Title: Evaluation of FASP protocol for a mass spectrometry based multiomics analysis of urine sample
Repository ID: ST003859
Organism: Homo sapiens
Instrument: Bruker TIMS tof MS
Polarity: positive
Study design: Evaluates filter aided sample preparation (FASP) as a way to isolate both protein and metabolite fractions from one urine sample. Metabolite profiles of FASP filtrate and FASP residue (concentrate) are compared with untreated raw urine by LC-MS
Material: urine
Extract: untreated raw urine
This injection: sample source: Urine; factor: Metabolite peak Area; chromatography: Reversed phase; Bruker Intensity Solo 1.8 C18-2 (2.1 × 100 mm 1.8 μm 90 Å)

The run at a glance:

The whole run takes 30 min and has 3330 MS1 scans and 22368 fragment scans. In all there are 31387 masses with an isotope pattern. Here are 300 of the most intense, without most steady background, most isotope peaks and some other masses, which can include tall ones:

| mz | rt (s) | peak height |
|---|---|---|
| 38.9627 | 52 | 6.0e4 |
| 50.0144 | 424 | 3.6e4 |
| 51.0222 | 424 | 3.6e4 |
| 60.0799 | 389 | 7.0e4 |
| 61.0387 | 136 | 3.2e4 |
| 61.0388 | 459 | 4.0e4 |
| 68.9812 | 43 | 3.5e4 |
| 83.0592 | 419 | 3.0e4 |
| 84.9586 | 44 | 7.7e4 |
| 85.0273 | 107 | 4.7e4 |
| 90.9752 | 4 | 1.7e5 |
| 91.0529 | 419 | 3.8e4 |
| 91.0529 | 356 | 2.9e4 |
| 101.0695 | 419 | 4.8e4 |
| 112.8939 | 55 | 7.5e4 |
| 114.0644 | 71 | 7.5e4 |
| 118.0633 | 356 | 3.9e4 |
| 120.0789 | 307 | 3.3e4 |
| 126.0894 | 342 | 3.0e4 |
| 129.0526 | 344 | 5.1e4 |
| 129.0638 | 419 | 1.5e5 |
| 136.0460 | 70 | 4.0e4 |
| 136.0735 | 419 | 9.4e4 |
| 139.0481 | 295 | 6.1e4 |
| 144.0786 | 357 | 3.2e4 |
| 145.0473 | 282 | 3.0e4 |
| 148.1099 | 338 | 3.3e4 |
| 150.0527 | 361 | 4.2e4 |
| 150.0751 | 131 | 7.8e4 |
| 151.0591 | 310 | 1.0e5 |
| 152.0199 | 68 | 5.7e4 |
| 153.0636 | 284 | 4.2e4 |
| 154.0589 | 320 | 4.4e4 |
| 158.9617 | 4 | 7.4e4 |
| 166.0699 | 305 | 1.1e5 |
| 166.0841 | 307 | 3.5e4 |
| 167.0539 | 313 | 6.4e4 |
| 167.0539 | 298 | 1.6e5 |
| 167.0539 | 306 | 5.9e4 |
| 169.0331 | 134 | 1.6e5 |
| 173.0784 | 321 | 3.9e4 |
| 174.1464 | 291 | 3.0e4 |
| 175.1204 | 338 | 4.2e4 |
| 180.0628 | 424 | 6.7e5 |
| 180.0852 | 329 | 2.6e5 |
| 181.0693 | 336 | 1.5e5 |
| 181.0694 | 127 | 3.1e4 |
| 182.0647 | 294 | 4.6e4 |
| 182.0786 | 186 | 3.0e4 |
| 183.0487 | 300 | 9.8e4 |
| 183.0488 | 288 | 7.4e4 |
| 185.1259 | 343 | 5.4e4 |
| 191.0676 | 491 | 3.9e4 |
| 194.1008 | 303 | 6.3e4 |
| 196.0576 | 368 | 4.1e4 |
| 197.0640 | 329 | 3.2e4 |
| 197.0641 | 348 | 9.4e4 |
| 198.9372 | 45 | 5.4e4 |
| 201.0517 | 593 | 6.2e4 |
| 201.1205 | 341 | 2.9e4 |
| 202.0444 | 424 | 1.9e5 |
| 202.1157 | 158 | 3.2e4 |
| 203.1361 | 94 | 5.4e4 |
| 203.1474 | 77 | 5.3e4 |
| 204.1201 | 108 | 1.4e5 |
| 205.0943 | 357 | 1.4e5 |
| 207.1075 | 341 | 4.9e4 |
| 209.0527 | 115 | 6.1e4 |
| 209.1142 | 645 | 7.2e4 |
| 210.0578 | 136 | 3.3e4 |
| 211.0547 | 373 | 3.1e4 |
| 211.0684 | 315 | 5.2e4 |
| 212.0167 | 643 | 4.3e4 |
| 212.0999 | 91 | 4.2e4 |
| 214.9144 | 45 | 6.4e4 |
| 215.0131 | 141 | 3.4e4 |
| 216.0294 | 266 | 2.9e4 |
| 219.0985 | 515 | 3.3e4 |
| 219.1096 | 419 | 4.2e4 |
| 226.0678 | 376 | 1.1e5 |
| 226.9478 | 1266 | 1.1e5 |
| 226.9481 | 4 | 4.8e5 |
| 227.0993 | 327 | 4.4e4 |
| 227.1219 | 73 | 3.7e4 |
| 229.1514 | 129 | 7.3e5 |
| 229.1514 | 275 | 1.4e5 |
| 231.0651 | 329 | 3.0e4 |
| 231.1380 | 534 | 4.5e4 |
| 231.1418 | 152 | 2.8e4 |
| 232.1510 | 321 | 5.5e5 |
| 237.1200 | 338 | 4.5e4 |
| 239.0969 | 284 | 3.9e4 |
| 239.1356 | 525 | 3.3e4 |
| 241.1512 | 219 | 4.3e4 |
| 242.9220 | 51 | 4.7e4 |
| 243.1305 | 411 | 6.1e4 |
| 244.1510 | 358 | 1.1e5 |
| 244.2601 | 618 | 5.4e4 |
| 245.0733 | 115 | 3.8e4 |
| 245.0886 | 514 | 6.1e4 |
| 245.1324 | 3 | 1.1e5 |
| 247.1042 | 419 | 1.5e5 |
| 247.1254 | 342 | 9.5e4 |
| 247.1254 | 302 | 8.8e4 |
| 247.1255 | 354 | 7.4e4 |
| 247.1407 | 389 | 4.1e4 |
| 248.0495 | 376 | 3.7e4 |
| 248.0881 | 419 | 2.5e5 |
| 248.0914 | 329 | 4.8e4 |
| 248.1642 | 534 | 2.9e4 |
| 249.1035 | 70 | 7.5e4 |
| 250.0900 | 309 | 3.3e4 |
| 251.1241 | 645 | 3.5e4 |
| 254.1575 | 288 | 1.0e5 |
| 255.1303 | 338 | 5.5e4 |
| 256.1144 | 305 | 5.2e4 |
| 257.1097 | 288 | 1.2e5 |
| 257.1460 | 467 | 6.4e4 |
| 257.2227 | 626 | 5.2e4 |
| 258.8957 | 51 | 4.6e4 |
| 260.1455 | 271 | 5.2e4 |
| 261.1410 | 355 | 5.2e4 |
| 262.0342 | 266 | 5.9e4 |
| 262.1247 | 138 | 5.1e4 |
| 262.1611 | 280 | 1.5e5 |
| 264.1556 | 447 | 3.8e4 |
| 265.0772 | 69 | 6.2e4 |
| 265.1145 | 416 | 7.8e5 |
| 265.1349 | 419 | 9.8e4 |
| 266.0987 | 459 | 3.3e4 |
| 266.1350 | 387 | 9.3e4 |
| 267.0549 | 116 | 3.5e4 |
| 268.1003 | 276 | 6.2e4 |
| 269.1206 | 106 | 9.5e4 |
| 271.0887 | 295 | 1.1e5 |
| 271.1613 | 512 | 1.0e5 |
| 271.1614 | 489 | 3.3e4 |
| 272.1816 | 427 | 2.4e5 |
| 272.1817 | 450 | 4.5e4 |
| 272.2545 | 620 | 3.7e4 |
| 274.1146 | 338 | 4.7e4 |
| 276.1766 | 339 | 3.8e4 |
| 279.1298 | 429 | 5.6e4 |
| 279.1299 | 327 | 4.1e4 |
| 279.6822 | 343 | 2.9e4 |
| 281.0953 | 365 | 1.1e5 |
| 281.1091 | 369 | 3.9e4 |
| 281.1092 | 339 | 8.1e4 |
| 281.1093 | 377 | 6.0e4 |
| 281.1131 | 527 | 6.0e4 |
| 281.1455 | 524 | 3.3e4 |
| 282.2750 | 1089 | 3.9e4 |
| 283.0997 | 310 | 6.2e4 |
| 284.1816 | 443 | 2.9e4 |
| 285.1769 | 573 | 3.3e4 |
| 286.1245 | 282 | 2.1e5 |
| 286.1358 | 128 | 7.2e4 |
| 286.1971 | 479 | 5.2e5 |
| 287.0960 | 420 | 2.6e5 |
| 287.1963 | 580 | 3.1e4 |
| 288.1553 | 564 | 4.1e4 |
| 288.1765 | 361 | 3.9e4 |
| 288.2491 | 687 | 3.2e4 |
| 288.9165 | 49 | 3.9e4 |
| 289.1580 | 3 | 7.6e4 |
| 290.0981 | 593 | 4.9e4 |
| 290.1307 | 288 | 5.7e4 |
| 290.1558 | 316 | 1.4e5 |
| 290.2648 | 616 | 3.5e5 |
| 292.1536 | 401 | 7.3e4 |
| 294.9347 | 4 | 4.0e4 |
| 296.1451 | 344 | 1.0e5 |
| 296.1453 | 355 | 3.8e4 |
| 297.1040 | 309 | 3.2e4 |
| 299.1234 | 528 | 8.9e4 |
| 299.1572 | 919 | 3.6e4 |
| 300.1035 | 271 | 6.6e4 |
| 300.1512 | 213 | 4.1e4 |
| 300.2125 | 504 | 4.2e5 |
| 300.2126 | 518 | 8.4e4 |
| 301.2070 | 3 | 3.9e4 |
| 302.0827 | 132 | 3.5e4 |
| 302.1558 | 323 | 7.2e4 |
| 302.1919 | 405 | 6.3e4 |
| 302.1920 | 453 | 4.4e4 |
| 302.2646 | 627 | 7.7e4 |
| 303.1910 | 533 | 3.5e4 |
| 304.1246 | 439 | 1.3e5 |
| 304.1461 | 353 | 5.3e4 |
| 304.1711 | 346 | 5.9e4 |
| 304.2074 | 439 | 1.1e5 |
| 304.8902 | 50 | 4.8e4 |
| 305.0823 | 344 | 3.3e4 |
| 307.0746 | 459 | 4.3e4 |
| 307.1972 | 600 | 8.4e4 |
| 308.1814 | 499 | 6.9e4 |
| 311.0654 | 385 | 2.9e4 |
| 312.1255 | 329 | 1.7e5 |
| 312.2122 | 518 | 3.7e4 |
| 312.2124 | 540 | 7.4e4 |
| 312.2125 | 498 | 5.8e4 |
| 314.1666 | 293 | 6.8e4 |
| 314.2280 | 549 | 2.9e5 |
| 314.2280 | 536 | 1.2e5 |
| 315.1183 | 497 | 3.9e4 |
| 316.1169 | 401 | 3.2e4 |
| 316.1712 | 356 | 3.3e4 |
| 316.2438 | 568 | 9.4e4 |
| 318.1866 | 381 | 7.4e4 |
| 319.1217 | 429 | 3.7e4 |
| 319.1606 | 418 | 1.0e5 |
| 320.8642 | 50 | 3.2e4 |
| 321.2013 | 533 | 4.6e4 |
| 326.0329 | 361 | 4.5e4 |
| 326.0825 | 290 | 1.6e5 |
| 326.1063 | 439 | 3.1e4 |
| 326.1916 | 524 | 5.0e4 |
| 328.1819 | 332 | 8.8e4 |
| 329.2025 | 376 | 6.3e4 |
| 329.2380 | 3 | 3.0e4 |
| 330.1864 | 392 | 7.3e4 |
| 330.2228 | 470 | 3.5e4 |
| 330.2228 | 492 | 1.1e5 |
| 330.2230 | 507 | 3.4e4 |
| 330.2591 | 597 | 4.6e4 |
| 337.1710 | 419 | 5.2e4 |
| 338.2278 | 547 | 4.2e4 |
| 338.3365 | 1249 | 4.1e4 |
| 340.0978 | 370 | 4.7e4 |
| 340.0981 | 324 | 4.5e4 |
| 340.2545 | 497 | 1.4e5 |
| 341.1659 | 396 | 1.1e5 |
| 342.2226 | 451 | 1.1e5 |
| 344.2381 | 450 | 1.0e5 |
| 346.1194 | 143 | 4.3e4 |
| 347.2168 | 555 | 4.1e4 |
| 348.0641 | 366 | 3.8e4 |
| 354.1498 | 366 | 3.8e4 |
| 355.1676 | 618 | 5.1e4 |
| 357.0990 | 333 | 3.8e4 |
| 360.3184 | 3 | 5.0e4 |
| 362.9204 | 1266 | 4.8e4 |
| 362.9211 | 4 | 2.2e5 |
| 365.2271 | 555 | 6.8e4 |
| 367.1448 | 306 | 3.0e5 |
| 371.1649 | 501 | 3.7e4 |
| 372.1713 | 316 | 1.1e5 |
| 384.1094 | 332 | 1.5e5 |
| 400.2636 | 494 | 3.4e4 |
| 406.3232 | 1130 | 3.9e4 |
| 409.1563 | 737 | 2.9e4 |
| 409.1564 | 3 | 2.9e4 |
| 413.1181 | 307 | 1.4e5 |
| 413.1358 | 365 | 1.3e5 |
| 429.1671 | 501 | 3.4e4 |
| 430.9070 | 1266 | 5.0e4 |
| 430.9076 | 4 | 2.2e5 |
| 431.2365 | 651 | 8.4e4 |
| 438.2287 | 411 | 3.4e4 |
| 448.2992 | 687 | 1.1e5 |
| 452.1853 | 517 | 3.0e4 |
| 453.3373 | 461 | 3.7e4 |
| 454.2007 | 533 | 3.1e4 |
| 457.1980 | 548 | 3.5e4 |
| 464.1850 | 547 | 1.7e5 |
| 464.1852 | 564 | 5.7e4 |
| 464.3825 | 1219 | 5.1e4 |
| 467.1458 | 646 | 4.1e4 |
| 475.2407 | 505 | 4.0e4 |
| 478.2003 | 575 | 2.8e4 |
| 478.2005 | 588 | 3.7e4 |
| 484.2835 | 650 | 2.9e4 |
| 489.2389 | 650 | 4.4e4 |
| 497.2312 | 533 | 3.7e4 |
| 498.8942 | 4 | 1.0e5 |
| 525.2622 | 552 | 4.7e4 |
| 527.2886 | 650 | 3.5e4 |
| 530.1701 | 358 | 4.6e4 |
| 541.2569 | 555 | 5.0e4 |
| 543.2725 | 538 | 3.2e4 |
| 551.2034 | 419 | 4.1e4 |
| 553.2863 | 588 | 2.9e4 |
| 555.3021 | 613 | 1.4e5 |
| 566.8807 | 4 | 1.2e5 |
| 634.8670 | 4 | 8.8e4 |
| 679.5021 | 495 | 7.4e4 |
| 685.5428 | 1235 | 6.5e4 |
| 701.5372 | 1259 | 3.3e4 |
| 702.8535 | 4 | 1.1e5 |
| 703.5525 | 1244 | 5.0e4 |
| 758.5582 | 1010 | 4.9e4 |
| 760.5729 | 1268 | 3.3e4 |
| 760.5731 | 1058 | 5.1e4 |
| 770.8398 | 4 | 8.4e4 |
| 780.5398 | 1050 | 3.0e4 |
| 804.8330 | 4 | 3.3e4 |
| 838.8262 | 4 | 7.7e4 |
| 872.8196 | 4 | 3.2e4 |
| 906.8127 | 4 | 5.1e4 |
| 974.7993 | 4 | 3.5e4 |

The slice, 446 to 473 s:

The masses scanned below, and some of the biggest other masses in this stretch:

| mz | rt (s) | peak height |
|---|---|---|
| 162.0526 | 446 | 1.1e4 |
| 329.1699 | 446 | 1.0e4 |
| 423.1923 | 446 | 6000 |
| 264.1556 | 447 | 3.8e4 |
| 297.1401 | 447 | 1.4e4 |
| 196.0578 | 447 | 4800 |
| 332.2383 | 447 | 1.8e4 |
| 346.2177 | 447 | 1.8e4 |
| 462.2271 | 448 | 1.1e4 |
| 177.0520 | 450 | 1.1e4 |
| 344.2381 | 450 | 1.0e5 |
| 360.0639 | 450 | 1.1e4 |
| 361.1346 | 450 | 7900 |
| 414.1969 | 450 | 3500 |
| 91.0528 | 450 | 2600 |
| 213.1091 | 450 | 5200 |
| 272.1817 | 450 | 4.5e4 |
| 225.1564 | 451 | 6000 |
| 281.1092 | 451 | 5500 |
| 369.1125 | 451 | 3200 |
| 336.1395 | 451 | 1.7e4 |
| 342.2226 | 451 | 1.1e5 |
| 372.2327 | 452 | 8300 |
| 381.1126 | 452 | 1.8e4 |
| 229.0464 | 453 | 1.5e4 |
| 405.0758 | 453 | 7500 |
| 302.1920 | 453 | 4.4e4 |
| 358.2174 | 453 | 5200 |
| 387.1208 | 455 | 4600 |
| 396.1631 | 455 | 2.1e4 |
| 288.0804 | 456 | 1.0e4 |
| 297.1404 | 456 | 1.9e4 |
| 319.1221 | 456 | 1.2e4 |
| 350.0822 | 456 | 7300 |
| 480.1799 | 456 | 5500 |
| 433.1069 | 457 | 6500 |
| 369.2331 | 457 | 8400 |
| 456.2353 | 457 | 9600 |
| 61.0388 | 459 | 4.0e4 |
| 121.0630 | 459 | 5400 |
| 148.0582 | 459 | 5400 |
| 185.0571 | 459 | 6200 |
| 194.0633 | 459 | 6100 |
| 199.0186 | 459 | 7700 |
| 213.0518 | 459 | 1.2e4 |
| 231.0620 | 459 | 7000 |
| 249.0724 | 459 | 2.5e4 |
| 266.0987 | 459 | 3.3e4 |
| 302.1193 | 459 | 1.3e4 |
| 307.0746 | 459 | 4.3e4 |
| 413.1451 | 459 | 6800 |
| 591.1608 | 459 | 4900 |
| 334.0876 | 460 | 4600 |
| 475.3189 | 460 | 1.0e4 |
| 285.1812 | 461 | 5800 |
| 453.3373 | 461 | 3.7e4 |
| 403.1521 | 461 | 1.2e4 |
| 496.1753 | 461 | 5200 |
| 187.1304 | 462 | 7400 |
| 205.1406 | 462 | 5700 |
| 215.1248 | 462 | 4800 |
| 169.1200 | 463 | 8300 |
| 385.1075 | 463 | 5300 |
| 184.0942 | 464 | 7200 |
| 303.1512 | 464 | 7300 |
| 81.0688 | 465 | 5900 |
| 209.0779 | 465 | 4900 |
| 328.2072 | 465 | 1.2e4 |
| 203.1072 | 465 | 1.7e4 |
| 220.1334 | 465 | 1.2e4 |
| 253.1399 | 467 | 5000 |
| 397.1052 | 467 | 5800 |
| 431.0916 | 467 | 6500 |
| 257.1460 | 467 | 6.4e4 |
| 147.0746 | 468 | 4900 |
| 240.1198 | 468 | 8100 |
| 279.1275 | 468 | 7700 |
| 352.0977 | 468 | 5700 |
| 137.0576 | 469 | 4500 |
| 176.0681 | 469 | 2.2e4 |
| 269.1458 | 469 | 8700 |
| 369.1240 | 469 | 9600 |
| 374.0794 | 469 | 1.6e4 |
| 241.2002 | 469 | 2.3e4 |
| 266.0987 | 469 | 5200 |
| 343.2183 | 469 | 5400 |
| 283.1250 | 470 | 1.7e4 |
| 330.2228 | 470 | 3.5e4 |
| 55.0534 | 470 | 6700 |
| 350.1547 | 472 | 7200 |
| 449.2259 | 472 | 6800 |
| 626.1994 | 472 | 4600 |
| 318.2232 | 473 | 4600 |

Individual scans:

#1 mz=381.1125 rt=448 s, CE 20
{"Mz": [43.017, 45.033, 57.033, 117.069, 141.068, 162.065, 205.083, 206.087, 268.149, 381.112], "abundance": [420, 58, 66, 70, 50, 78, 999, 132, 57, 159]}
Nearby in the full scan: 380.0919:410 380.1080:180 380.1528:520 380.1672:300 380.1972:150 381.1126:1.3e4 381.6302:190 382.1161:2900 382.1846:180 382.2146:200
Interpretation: Ion formula probably C18H21O9+. (p = 0.68).
Peak formulas, by exact mass:
  m/z 381.112 precursor
  m/z 205.083 C12H13O3+
  m/z 141.068 C11H9+
  m/z 117.069 C9H9+
  m/z 57.033 C3H5O+
  m/z 45.033 C2H5O+
  m/z 43.017 C2H3O+

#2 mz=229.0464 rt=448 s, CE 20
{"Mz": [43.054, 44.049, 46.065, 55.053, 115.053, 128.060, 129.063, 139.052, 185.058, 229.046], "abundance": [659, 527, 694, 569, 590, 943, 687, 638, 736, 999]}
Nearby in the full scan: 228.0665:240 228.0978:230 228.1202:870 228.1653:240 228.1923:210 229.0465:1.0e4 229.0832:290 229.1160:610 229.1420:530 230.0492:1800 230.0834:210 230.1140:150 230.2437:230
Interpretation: Ion formula probably C13H9O4+. This scan alone may not settle the call.

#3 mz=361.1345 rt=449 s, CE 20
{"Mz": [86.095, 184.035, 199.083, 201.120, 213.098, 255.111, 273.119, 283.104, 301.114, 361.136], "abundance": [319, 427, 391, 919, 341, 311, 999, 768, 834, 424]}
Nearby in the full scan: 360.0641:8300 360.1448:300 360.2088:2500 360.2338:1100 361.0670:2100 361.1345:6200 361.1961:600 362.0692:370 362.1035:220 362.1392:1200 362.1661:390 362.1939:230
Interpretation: Precursor loses C2H4O2 to 301.114, C6H10O5 to 199.083. Low-mass fragments fit 86.095 C5H12N+. Often a marker: 86.095 (leucine or isoleucine immonium); isomers are possible. Candidate ion formulas, none certain: C18H21N2O6+, score 0.17.

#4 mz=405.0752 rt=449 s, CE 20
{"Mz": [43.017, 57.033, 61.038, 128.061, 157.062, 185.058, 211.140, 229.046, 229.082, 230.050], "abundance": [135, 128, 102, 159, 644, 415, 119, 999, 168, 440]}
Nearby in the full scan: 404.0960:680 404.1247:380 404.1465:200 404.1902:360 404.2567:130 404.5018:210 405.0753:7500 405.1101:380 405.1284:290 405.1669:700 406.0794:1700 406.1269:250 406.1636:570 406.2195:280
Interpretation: C19H17O10+; most likely C19H16O10 as [M+H]+. No structure assigned. This scan alone may not settle the call. (p = 0.74).
Peak formulas, by exact mass:
  m/z 229.046 C13H9O4+
  m/z 185.058 C12H9O2+
  m/z 157.062 C11H9O+
  m/z 57.033 C3H5O+
  m/z 43.017 C2H3O+
Candidates for C19H16O10 [M+H]+, with the chance of each:
  O=C(O)C1OC(Oc2ccc3c(c2)oc(=O)c2cc(O)ccc23)C(O)C(O)C1O (9%)
  O=C(O)C1OC(Oc2ccc3c(c2)oc(=O)c2ccc(O)cc23)C(O)C(O)C1O (7%)
  O=C(O)C1OC(Oc2ccc3c(=O)oc4cc(O)ccc4c3c2)C(O)C(O)C1O (7%)
  urolithin A 8-O-glucuronide, O=C(O)C1OC(Oc2ccc3c(c2)c(=O)oc2cc(O)ccc23)C(O)C(O)C1O (4%)
  other (73%)

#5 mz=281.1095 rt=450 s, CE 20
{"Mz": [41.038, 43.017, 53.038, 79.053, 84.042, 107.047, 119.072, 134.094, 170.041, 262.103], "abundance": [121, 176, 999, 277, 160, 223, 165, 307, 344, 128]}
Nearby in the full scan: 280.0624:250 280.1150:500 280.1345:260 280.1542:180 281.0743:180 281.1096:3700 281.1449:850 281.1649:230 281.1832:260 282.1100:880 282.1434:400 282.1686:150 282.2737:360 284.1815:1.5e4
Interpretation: Low-mass fragments fit 43.017 C2H3O+, 41.038 C3H5+.

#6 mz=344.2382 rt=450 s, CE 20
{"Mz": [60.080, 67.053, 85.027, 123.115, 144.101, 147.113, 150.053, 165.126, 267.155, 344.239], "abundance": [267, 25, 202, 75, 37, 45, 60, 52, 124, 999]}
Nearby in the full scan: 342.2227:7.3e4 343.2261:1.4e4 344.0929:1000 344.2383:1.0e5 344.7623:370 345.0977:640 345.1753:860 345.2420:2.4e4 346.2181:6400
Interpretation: A weak lead: CAR 11:1;O, C18H33NO5, [M+H]+. (p = 0.66).
Peak formulas, by exact mass:
  m/z 344.239 precursor
  m/z 267.155 C15H23O4+
  m/z 165.126 C11H17O+
  m/z 150.053 C8H8NO2+
  m/z 144.101 C7H14NO2+
  m/z 123.115 C9H15+
  m/z 85.027 C4H5O2+
  m/z 67.053 C5H7+
  m/z 60.080 C3H10N+

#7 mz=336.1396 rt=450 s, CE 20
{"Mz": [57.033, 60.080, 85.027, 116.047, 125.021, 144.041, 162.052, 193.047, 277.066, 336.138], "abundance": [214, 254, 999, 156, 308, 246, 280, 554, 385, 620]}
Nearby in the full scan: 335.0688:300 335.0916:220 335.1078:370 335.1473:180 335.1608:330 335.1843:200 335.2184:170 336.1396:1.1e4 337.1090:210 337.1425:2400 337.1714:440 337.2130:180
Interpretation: Ion formula probably C17H22NO6+. This scan alone may not settle the call. (p = 0.79).
Peak formulas, by exact mass:
  m/z 193.047 C10H9O4+
  m/z 116.047 C8H6N+
  m/z 85.027 C4H5O2+
  m/z 60.080 C3H10N+
  m/z 57.033 C3H5O+

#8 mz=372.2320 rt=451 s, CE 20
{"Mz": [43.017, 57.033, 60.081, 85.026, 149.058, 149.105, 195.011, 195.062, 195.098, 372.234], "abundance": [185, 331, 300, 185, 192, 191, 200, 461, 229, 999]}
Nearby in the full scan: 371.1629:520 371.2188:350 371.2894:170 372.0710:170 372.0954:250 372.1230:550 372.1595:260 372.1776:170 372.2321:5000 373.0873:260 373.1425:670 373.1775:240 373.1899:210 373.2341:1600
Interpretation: Low-mass fragments fit 60.081 C3H10N+, 57.033 C3H5O+, 43.017 C2H3O+.

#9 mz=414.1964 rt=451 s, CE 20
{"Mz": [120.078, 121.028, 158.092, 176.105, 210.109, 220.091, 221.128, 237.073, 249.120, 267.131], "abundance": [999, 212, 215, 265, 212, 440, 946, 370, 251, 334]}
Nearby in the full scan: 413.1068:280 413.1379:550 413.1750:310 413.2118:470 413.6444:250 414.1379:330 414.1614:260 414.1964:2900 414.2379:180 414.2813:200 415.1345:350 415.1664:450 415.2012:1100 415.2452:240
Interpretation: Unknown.

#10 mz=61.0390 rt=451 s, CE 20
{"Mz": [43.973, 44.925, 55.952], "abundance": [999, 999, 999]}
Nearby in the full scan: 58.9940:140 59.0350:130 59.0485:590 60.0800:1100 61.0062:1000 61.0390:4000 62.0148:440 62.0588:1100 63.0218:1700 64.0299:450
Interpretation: Ion formula probably CH5N2O+.

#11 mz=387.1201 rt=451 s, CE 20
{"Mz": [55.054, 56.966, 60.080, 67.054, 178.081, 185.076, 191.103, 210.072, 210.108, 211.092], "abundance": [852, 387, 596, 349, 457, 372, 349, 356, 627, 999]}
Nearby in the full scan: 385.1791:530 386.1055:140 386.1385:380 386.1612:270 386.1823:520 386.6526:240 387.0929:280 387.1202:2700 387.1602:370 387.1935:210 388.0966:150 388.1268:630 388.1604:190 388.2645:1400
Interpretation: Precursor loses C6H8O6 to 211.092. Low-mass fragments fit 60.080 C3H10N+, 55.054 C4H7+.

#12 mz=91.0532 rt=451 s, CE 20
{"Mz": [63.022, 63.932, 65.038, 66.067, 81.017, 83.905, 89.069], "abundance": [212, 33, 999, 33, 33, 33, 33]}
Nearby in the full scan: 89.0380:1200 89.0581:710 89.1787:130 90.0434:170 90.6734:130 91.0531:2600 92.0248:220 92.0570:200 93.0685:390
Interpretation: Ion formula probably C7H7+. (p = 0.51).
Peak formulas, by exact mass:
  m/z 65.038 C5H5+
  m/z 63.022 C5H3+

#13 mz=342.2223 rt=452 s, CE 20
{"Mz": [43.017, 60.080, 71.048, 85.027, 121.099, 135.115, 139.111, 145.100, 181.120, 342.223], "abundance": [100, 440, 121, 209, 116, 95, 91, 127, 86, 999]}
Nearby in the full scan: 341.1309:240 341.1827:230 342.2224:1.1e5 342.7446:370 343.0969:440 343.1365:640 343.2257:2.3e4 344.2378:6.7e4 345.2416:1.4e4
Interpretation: Ion formula probably C18H32NO5+. (p = 0.60).
Peak formulas, by exact mass:
  m/z 342.223 precursor
  m/z 181.120 C11H17O2+
  m/z 145.100 C11H13+
  m/z 139.111 C9H15O+
  m/z 135.115 C10H15+
  m/z 121.099 C9H13+
  m/z 85.027 C4H5O2+
  m/z 71.048 C4H7O+
  m/z 60.080 C3H10N+
  m/z 43.017 C2H3O+

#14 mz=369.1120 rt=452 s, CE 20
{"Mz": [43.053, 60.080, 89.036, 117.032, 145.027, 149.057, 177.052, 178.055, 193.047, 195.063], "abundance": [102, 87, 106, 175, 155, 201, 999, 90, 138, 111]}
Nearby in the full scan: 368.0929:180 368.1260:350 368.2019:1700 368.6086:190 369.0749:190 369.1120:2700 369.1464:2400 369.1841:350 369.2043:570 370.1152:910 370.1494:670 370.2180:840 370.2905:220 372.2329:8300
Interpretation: Tentatively 3-O-Feruloylquinic acid, COc1cc(C=CC(=O)OC2CC(O)(C(=O)O)CC(O)C2O)ccc1O or a related isomer (C17H20O9, [M+H]+). (p = 0.55) The spectrum may be mixed.
Peak formulas, by exact mass:
  m/z 195.063 C10H11O4+
  m/z 193.047 C10H9O4+
  m/z 177.052 C10H9O3+
  m/z 149.057 C9H9O2+
  m/z 145.027 C9H5O2+
  m/z 117.032 C8H5O+
  m/z 89.036 C7H5+
  m/z 43.053 C3H7+
Candidates for C17H20O9 [M+H]+, with the chance of each:
  3-O-Feruloylquinic acid, COc1cc(C=CC(=O)OC2CC(O)(C(=O)O)CC(O)C2O)ccc1O (34%)
  4-Feruloylquinic acid, COc1cc(C=CC(=O)OC2C(O)CC(O)(C(=O)O)CC2O)ccc1O (4%)
  COc1ccc(C=CC(=O)OC2CC(O)(C(=O)O)CC(O)C2O)cc1O (4%)
  other (58%)

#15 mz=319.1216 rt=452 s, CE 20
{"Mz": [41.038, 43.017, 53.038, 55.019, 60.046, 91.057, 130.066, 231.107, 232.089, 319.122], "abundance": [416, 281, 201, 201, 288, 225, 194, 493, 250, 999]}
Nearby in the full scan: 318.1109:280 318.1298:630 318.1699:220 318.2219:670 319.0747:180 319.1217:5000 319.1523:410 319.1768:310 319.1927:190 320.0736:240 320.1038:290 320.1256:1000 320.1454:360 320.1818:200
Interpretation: C14H20N2NaO5+; most likely C14H20N2O5 as [M+Na]+. No structure assigned. Another ion of the same compound would help confirm this. (p = 0.77).
Peak formulas, by exact mass:
  m/z 319.122 precursor
  m/z 130.066 C9H8N+
  m/z 60.046 C2H6NO+
  m/z 55.019 C3H3O+
  m/z 53.038 C4H5+
  m/z 43.017 C2H3O+
  m/z 41.038 C3H5+

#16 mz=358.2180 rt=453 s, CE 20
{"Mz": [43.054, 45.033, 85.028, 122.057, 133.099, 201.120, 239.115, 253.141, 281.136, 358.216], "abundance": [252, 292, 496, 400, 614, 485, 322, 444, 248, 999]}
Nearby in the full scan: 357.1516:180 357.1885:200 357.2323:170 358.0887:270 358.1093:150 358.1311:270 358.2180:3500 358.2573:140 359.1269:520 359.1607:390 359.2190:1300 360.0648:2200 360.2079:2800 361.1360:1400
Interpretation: Low-mass fragments fit 45.033 C2H5O+, 43.054 C3H7+.

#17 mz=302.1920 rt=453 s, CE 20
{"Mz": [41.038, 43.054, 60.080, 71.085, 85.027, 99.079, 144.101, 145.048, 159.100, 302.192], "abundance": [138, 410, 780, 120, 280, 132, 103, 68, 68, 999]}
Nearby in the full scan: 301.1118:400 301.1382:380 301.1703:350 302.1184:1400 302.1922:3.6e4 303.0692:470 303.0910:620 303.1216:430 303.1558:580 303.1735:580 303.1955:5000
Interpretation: Probably CAR 8:1;O, C15H27NO5, as [M+H]+. (p = 0.73).
Peak formulas, by exact mass:
  m/z 302.192 precursor
  m/z 159.100 C8H15O3+
  m/z 145.048 C6H9O4+
  m/z 144.101 C7H14NO2+
  m/z 99.079 C6H11O+
  m/z 85.027 C4H5O2+
  m/z 71.085 C5H11+
  m/z 60.080 C3H10N+
  m/z 43.054 C3H7+
  m/z 41.038 C3H5+

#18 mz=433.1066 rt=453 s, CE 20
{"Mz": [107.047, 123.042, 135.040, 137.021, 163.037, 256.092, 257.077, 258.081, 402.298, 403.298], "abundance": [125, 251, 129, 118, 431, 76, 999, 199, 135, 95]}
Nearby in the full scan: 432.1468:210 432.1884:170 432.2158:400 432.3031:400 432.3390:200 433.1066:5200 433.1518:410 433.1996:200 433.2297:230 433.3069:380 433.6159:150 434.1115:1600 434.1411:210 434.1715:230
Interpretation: Ion formula C21H21O10+; adduct and structure open. This scan alone may not settle the call. (p = 0.93).
Peak formulas, by exact mass:
  m/z 257.077 C15H13O4+
  m/z 163.037 C9H7O3+
  m/z 137.021 C7H5O3+
  m/z 123.042 C7H7O2+

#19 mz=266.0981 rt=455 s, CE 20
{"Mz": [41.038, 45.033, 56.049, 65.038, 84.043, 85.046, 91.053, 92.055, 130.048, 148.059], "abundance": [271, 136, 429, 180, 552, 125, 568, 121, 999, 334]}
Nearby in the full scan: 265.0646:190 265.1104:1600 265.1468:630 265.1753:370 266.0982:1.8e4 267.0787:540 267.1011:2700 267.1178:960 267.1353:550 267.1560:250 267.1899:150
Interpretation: Tentatively N-Phenylacetylglutamic acid, O=C(O)CCC(NC(=O)Cc1ccccc1)C(=O)O or a related isomer (C13H15NO5, [M+H]+). (p = 0.53).
Peak formulas, by exact mass:
  m/z 148.059 C5H10NO4+
  m/z 130.048 C5H8NO3+
  m/z 91.053 C7H7+
  m/z 84.043 C4H6NO+
  m/z 65.038 C5H5+
  m/z 56.049 C3H6N+
  m/z 45.033 C2H5O+
  m/z 41.038 C3H5+
Candidates for C13H15NO5 [M+H]+, with the chance of each:
  N-Phenylacetylglutamic acid, O=C(O)CCC(NC(=O)Cc1ccccc1)C(=O)O (36%)
  other (64%)

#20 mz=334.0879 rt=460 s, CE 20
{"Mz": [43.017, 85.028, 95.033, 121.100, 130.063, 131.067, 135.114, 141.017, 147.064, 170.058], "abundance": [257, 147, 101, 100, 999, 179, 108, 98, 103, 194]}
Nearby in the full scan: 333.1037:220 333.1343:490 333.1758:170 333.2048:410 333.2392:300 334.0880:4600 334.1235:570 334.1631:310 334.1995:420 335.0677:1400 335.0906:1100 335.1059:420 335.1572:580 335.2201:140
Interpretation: Low-mass fragments fit 43.017 C2H3O+.

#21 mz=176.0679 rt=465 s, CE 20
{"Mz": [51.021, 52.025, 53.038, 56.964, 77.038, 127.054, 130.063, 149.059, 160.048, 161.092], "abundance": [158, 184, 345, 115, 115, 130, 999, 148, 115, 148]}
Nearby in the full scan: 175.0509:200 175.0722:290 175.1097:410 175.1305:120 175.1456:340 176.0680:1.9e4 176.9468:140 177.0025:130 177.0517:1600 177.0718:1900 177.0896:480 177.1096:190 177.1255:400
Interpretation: Ion formula probably C10H10NO2+. This scan alone may not settle the call. (p = 0.83).
Peak formulas, by exact mass:
  m/z 149.059 C9H9O2+
  m/z 130.063 C9H8N+
  m/z 77.038 C6H5+
  m/z 53.038 C4H5+
  m/z 51.021 C4H3+
Candidates for C10H9NO2 [M+H]+, with the chance of each:
  Indole-3-acetic acid, O=C(O)Cc1c[nH]c2ccccc12 (15%)
  other (85%)

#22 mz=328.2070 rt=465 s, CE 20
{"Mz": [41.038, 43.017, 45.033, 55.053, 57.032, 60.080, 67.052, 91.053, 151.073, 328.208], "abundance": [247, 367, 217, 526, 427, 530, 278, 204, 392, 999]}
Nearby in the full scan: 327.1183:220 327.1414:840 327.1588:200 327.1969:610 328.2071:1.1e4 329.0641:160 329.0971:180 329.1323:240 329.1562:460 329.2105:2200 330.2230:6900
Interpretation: Ion formula C17H30NO5+; adduct and structure open. This scan alone may not settle the call. (p = 0.97).
Peak formulas, by exact mass:
  m/z 328.208 precursor
  m/z 151.073 C9H11O2+
  m/z 91.053 C7H7+
  m/z 67.052 C5H7+
  m/z 60.080 C3H10N+
  m/z 57.032 C3H5O+
  m/z 55.053 C4H7+
  m/z 45.033 C2H5O+
  m/z 43.017 C2H3O+
  m/z 41.038 C3H5+

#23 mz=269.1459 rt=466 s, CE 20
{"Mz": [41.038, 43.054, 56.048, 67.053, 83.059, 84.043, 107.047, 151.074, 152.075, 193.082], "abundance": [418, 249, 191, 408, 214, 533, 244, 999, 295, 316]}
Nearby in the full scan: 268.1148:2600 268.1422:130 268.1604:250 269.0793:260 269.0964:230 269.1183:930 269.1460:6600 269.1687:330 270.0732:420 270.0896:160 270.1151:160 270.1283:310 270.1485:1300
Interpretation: Ion formula probably C13H21N2O4+. This scan alone may not settle the call. (p = 0.75).
Peak formulas, by exact mass:
  m/z 151.074 C9H11O2+
  m/z 107.047 C7H7O+
  m/z 84.043 C4H6NO+
  m/z 83.059 C4H7N2+
  m/z 67.053 C5H7+
  m/z 56.048 C3H6N+
  m/z 43.054 C3H7+
  m/z 41.038 C3H5+

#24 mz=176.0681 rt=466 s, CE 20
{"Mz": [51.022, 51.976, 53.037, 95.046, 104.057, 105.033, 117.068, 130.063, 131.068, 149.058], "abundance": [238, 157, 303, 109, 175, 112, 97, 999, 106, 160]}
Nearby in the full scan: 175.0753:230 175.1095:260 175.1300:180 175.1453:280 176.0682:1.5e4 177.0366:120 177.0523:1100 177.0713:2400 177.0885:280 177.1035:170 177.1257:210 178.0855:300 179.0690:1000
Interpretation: C10H10NO2+; most likely C10H9NO2 as [M+H]+. No structure assigned. This scan alone may not settle the call. (p = 0.85).
Peak formulas, by exact mass:
  m/z 149.058 C9H9O2+
  m/z 130.063 C9H8N+
  m/z 117.068 C9H9+
  m/z 105.033 C7H5O+
  m/z 53.037 C4H5+
  m/z 51.022 C4H3+
Candidates for C10H9NO2 [M+H]+, with the chance of each:
  Indole-3-acetic acid, O=C(O)Cc1c[nH]c2ccccc12 (21%)
  other (79%)

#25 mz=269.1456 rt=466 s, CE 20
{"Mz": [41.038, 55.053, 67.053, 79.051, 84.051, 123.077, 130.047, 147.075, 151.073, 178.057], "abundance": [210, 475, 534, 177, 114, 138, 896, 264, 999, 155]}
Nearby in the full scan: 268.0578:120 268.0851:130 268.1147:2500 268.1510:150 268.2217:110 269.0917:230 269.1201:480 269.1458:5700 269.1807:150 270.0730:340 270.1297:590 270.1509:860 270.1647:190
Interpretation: Ion formula probably C13H21N2O4+. This scan alone may not settle the call. (p = 0.78).
Peak formulas, by exact mass:
  m/z 151.073 C9H11O2+
  m/z 147.075 C5H11N2O3+
  m/z 123.077 C3H11N2O3+
  m/z 67.053 C5H7+
  m/z 55.053 C4H7+
  m/z 41.038 C3H5+

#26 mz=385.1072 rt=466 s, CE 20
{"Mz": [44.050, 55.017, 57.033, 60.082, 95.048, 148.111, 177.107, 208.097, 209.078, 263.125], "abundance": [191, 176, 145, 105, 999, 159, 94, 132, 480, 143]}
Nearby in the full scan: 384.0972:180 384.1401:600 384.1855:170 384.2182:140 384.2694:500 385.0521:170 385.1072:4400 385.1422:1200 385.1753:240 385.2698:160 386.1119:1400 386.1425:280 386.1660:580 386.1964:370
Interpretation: Precursor loses C6H8O6 to 209.078. Low-mass fragments fit 60.082 C3H10N+, 57.033 C3H5O+, 55.017 C3H3O+, 44.050 C2H6N+.

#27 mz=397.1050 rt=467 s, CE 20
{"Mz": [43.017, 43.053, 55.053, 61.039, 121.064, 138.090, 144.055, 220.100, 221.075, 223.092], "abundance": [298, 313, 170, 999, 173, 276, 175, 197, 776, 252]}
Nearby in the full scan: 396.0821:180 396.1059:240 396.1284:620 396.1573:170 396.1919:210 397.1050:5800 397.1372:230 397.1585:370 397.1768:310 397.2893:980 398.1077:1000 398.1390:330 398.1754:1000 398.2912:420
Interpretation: Precursor loses C6H8O6 to 221.075. Low-mass fragments fit 55.053 C4H7+, 43.053 C3H7+, 43.017 C2H3O+. Candidate ion formulas, none certain: C17H21N2O7S+, score 0.14.

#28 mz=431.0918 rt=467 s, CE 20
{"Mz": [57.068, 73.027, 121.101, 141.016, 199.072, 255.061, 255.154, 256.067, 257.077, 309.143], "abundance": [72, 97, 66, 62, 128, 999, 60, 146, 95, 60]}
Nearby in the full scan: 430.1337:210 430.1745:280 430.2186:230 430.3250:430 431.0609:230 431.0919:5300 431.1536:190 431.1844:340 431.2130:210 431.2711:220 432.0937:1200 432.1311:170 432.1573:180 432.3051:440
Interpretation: Precursor loses C6H8O6 to 255.061. Low-mass fragments fit 121.101 C9H13+, 73.027 C3H5O2+, 57.068 C4H9+.

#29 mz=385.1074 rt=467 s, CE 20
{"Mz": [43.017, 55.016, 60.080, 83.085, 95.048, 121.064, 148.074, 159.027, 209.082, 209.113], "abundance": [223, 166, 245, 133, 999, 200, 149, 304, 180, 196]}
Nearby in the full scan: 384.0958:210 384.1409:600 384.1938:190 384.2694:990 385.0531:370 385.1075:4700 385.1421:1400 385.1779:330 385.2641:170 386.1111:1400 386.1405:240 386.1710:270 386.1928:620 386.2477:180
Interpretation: Low-mass fragments fit 83.085 C6H11+, 60.080 C3H10N+, 55.016 C3H3O+, 43.017 C2H3O+.

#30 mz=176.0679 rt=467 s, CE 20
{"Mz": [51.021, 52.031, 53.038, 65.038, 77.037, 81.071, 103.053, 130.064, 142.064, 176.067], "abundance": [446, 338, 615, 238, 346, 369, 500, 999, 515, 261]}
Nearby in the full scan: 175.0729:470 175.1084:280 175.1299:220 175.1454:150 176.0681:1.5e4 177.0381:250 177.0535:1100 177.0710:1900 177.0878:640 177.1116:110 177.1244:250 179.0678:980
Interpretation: C10H10NO2+; most likely C10H9NO2 as [M+H]+. No structure assigned. (p = 0.74).
Peak formulas, by exact mass:
  m/z 130.064 C9H8N+
  m/z 103.053 C8H7+
  m/z 77.037 C6H5+
  m/z 65.038 C5H5+
  m/z 53.038 C4H5+
  m/z 51.021 C4H3+
Candidates for C10H9NO2 [M+H]+, with the chance of each:
  Indole-3-acetic acid, O=C(O)Cc1c[nH]c2ccccc12 (21%)
  other (79%)

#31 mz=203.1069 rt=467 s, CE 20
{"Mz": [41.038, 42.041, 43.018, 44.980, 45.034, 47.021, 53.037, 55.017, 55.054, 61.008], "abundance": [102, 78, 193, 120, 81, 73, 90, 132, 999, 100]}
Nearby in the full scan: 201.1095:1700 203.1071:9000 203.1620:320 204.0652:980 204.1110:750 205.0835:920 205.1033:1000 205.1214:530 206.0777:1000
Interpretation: Candidate ion formulas, none certain: C10H19O2S+, score 0.51; C13H15O2+, score 0.29. If C10H19O2S+: fragment formulas: 55.054 C4H7+, 55.017 C3H3O+, 53.037 C4H5+, 45.034 C2H5O+, 44.980 CHS+, 43.018 C2H3O+, 41.038 C3H5+.

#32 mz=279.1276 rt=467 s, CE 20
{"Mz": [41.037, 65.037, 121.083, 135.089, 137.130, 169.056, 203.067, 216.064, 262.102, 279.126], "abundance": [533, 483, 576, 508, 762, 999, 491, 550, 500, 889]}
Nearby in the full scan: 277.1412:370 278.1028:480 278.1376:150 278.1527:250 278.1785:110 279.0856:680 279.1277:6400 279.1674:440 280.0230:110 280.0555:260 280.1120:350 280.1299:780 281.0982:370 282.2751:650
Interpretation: Precursor loses NH3 to 262.102. Low-mass fragments fit 41.037 C3H5+.

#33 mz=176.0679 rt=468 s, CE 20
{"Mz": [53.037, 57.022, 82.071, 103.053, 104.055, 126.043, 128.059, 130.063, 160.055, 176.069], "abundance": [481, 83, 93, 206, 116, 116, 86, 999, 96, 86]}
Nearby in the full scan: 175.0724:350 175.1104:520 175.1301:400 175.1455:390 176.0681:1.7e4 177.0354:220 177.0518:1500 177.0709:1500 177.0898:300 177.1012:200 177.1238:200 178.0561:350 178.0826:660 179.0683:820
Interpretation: Ion formula probably C10H10NO2+. This scan alone may not settle the call. (p = 0.83).
Peak formulas, by exact mass:
  m/z 176.069 precursor
  m/z 130.063 C9H8N+
  m/z 103.053 C8H7+
  m/z 53.037 C4H5+
Candidates for C10H9NO2 [M+H]+, with the chance of each:
  Indole-3-acetic acid, O=C(O)Cc1c[nH]c2ccccc12 (15%)
  other (85%)

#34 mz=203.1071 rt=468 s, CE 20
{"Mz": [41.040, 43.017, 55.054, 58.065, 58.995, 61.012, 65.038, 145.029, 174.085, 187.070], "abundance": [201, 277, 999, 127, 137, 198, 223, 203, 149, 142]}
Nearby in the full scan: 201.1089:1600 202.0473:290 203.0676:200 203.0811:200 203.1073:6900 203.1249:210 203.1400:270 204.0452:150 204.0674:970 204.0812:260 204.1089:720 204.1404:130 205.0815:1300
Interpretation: Low-mass fragments fit 58.065 C3H8N+, 55.054 C4H7+, 43.017 C2H3O+, 41.040 C3H5+.

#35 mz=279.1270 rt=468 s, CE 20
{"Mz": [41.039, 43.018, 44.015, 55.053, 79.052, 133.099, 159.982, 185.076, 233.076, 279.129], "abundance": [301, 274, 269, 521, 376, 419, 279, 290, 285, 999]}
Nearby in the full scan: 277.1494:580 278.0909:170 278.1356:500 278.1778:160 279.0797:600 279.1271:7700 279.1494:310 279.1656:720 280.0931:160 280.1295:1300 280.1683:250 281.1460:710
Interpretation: Low-mass fragments fit 55.053 C4H7+, 43.018 C2H3O+, 41.039 C3H5+.

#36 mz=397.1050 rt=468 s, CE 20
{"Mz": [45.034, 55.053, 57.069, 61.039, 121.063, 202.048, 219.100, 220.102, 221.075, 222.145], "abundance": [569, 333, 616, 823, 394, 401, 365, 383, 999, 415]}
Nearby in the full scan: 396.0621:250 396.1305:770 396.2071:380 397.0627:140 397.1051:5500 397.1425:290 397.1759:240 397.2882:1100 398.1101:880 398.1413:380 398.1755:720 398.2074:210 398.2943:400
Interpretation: Precursor loses C6H8O6 to 221.075. Low-mass fragments fit 57.069 C4H9+, 55.053 C4H7+, 45.034 C2H5O+. Candidate ion formulas, none certain: C17H21N2O7S+, score 0.11.

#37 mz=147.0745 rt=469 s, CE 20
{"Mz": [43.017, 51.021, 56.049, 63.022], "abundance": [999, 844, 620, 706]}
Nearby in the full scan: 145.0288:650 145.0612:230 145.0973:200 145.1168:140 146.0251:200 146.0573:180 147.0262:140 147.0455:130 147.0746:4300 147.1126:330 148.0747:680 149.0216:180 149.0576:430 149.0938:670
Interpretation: Ion formula probably C5H11N2O3+. (p = 0.52).
Peak formulas, by exact mass:
  m/z 56.049 C3H6N+
  m/z 51.021 C4H3+
  m/z 43.017 C2H3O+

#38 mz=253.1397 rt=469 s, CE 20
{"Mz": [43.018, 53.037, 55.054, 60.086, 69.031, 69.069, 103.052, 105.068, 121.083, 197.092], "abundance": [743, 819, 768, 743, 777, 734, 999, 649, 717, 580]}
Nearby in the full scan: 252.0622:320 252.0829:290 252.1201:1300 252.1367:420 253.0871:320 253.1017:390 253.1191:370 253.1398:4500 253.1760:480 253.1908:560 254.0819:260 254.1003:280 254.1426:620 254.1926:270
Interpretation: Ion formula probably C14H21O4+. This spectrum alone may not be enough to confirm it. Much of the strong signal is not assigned to this ion.

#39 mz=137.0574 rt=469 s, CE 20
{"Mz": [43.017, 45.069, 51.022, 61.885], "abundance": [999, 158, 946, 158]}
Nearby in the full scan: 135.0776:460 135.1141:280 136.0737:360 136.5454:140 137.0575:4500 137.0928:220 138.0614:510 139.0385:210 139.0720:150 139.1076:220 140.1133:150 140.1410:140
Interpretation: Ion formula probably C8H9O2+. This scan alone may not settle the call. (p = 0.87).
Peak formulas, by exact mass:
  m/z 51.022 C4H3+
  m/z 43.017 C2H3O+

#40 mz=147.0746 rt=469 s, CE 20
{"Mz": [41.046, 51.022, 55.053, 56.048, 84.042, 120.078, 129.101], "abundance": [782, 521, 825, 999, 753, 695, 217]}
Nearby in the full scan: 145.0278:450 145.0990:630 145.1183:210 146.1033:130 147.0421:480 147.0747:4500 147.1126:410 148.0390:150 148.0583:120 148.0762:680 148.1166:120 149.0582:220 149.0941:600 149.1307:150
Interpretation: [M+H]+ of C5H10N2O3; best candidate, uncertain: Glutamine, NC(=O)CCC(N)C(=O)O. Much of the strong signal is not assigned to this ion.

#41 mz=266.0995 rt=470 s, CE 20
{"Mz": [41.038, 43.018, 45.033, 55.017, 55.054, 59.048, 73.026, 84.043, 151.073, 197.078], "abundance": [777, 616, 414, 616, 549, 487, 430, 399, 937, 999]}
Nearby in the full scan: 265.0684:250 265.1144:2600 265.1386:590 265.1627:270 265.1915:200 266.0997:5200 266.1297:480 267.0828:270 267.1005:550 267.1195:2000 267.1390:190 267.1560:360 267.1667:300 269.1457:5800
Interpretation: Ion formula probably C13H16NO5+. This scan alone may not settle the call. (p = 0.83).
Peak formulas, by exact mass:
  m/z 197.078 C10H13O4+
  m/z 151.073 C9H11O2+
  m/z 84.043 C4H6NO+
  m/z 73.026 C3H5O2+
  m/z 59.048 C3H7O+
  m/z 55.054 C4H7+
  m/z 55.017 C3H3O+
  m/z 45.033 C2H5O+
  m/z 43.018 C2H3O+
  m/z 41.038 C3H5+

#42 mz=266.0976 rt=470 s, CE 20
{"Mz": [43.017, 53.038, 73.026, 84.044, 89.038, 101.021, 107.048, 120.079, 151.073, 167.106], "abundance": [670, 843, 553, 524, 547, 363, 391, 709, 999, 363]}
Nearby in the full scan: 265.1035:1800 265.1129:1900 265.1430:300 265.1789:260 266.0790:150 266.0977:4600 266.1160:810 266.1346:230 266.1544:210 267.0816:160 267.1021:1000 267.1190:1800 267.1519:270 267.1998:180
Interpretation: Ion formula probably C13H16NO5+. This scan alone may not settle the call. (p = 0.77).
Peak formulas, by exact mass:
  m/z 167.106 C10H15O2+
  m/z 151.073 C9H11O2+
  m/z 120.079 C8H10N+
  m/z 107.048 C7H7O+
  m/z 101.021 C4H5O3+
  m/z 89.038 C7H5+
  m/z 84.044 C4H6NO+
  m/z 53.038 C4H5+
  m/z 43.017 C2H3O+

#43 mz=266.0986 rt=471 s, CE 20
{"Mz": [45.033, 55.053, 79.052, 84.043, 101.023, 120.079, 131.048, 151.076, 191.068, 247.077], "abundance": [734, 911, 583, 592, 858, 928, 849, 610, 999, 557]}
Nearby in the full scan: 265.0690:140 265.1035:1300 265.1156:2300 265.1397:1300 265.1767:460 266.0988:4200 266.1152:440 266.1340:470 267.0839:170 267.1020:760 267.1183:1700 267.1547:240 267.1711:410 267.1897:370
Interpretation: Ion formula probably C13H16NO5+. This scan alone may not settle the call. (p = 0.77).
Peak formulas, by exact mass:
  m/z 191.068 C11H11O3+
  m/z 151.076 C9H11O2+
  m/z 131.048 C9H7O+
  m/z 120.079 C8H10N+
  m/z 101.023 C4H5O3+
  m/z 84.043 C4H6NO+
  m/z 79.052 C6H7+
  m/z 55.053 C4H7+
  m/z 45.033 C2H5O+

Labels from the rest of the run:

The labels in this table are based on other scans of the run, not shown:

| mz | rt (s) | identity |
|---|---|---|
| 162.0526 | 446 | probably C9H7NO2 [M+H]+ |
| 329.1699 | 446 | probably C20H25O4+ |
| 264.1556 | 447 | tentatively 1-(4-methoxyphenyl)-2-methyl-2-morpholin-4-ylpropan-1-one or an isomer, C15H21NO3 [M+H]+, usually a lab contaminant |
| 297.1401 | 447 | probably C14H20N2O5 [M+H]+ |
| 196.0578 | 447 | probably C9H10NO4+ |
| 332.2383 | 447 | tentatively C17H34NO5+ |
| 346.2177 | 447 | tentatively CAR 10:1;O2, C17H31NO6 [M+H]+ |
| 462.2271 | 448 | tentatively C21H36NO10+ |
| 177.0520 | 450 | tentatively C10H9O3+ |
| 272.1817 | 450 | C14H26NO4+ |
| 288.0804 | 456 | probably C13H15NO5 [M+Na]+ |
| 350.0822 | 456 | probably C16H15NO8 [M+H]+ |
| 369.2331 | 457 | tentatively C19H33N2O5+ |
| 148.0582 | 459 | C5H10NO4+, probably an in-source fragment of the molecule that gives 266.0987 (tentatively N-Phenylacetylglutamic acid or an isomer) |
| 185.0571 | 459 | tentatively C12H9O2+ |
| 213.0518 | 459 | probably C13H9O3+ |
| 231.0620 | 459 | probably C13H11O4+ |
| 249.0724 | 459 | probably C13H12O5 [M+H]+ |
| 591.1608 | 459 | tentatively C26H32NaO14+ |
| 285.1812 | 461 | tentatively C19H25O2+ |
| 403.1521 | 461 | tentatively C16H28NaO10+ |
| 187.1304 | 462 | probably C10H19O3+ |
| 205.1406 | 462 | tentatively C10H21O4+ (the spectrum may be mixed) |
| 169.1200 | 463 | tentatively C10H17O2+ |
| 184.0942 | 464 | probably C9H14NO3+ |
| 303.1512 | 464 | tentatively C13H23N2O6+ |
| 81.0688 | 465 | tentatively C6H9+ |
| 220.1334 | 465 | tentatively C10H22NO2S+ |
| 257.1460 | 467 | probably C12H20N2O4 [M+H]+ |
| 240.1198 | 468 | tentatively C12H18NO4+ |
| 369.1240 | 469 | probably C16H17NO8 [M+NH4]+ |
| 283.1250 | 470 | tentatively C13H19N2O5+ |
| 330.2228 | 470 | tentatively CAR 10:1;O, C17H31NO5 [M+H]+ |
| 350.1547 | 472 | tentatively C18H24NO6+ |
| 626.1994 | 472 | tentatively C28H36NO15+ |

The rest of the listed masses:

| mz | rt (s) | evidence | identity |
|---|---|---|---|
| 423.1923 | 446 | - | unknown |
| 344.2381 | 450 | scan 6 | tentatively CAR 11:1;O, C18H33NO5 [M+H]+ |
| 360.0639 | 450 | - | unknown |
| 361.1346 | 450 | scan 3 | unknown |
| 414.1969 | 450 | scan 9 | unknown |
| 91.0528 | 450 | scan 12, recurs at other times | tentatively C7H7+ (perhaps background, or a peak's tail) |
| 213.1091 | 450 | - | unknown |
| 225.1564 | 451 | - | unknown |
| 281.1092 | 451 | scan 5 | unknown |
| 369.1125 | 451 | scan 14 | tentatively 3-O-Feruloylquinic acid or an isomer, C17H20O9 [M+H]+ (the spectrum may be mixed) |
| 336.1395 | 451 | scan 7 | tentatively C17H22NO6+ |
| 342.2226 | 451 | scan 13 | tentatively C18H32NO5+ |
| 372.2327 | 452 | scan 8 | unknown |
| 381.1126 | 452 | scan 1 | tentatively C18H21O9+ |
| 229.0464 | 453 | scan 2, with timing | C13H9O4+, probably an in-source fragment of the molecule that gives 405.0758 (C19H16O10) |
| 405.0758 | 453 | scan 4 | probably C19H16O10 [M+H]+ |
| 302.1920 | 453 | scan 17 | likely CAR 8:1;O, C15H27NO5 [M+H]+ |
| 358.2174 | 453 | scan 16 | unknown |
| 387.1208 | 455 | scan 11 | unknown |
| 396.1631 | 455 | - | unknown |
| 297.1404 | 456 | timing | probably [M+H]+ of the molecule that gives 319.1221 (C14H20N2O5) |
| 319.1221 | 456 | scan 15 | probably C14H20N2O5 [M+Na]+ |
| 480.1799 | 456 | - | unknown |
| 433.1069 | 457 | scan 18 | probably C21H21O10+ |
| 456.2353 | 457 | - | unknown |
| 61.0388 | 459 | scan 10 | tentatively CH5N2O+ |
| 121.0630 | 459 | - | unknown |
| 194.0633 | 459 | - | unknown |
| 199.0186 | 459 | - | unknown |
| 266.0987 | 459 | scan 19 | tentatively N-Phenylacetylglutamic acid or an isomer, C13H15NO5 [M+H]+ |
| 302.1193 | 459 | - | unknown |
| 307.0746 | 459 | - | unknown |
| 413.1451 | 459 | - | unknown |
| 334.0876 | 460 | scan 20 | unknown |
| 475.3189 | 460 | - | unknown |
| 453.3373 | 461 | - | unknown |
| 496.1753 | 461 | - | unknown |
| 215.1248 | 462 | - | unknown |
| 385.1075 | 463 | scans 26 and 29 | unknown |
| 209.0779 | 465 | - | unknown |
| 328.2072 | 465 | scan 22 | probably C17H30NO5+ |
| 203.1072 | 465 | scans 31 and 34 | unknown |
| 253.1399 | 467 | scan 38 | tentatively C14H21O4+ (the spectrum may be mixed) |
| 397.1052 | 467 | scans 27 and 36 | unknown |
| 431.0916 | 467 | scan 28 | unknown |
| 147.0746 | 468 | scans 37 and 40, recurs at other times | tentatively Glutamine, C5H10N2O3 [M+H]+ (the spectrum may be mixed) (perhaps background, or a peak's tail) |
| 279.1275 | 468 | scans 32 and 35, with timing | probably [M+Na]+ of the molecule that gives 257.1460 (C12H20N2O4) |
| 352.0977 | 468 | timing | probably [M+H]+ of the molecule that gives 369.1240 (C16H17NO8) |
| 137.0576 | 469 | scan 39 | tentatively C8H9O2+ |
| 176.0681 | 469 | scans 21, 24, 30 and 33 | probably C10H9NO2 [M+H]+ |
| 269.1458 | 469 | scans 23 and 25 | tentatively C13H21N2O4+ |
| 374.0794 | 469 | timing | probably [M+Na]+ of the molecule that gives 369.1240 (C16H17NO8) |
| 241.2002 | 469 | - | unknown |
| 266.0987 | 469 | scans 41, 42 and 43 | tentatively C13H16NO5+ |
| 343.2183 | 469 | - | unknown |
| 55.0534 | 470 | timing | probably an in-source fragment of the molecule that gives 266.0987 (tentatively C13H16NO5+) |
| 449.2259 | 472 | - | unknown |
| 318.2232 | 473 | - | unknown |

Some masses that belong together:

- At 453 s, 2 masses probably come from one molecule, C19H16O10: 405.0758 [M+H]+ and 229.0464 fragment.
- At 456 s, 2 masses probably come from one molecule, C14H20N2O5: 319.1221 [M+Na]+ and 297.1404 [M+H]+.
- At 459 s, 2 masses probably come from one molecule, tentatively N-Phenylacetylglutamic acid or an isomer (C13H15NO5): 266.0987 [M+H]+ and 148.0582 fragment.
- At 467 s, 2 masses probably come from one molecule, C12H20N2O4: 257.1460 [M+H]+ and 279.1275 [M+Na]+.
- At 469 s, 3 masses probably come from one molecule, C16H17NO8: 369.1240 [M+NH4]+, 352.0977 [M+H]+ and 374.0794 [M+Na]+.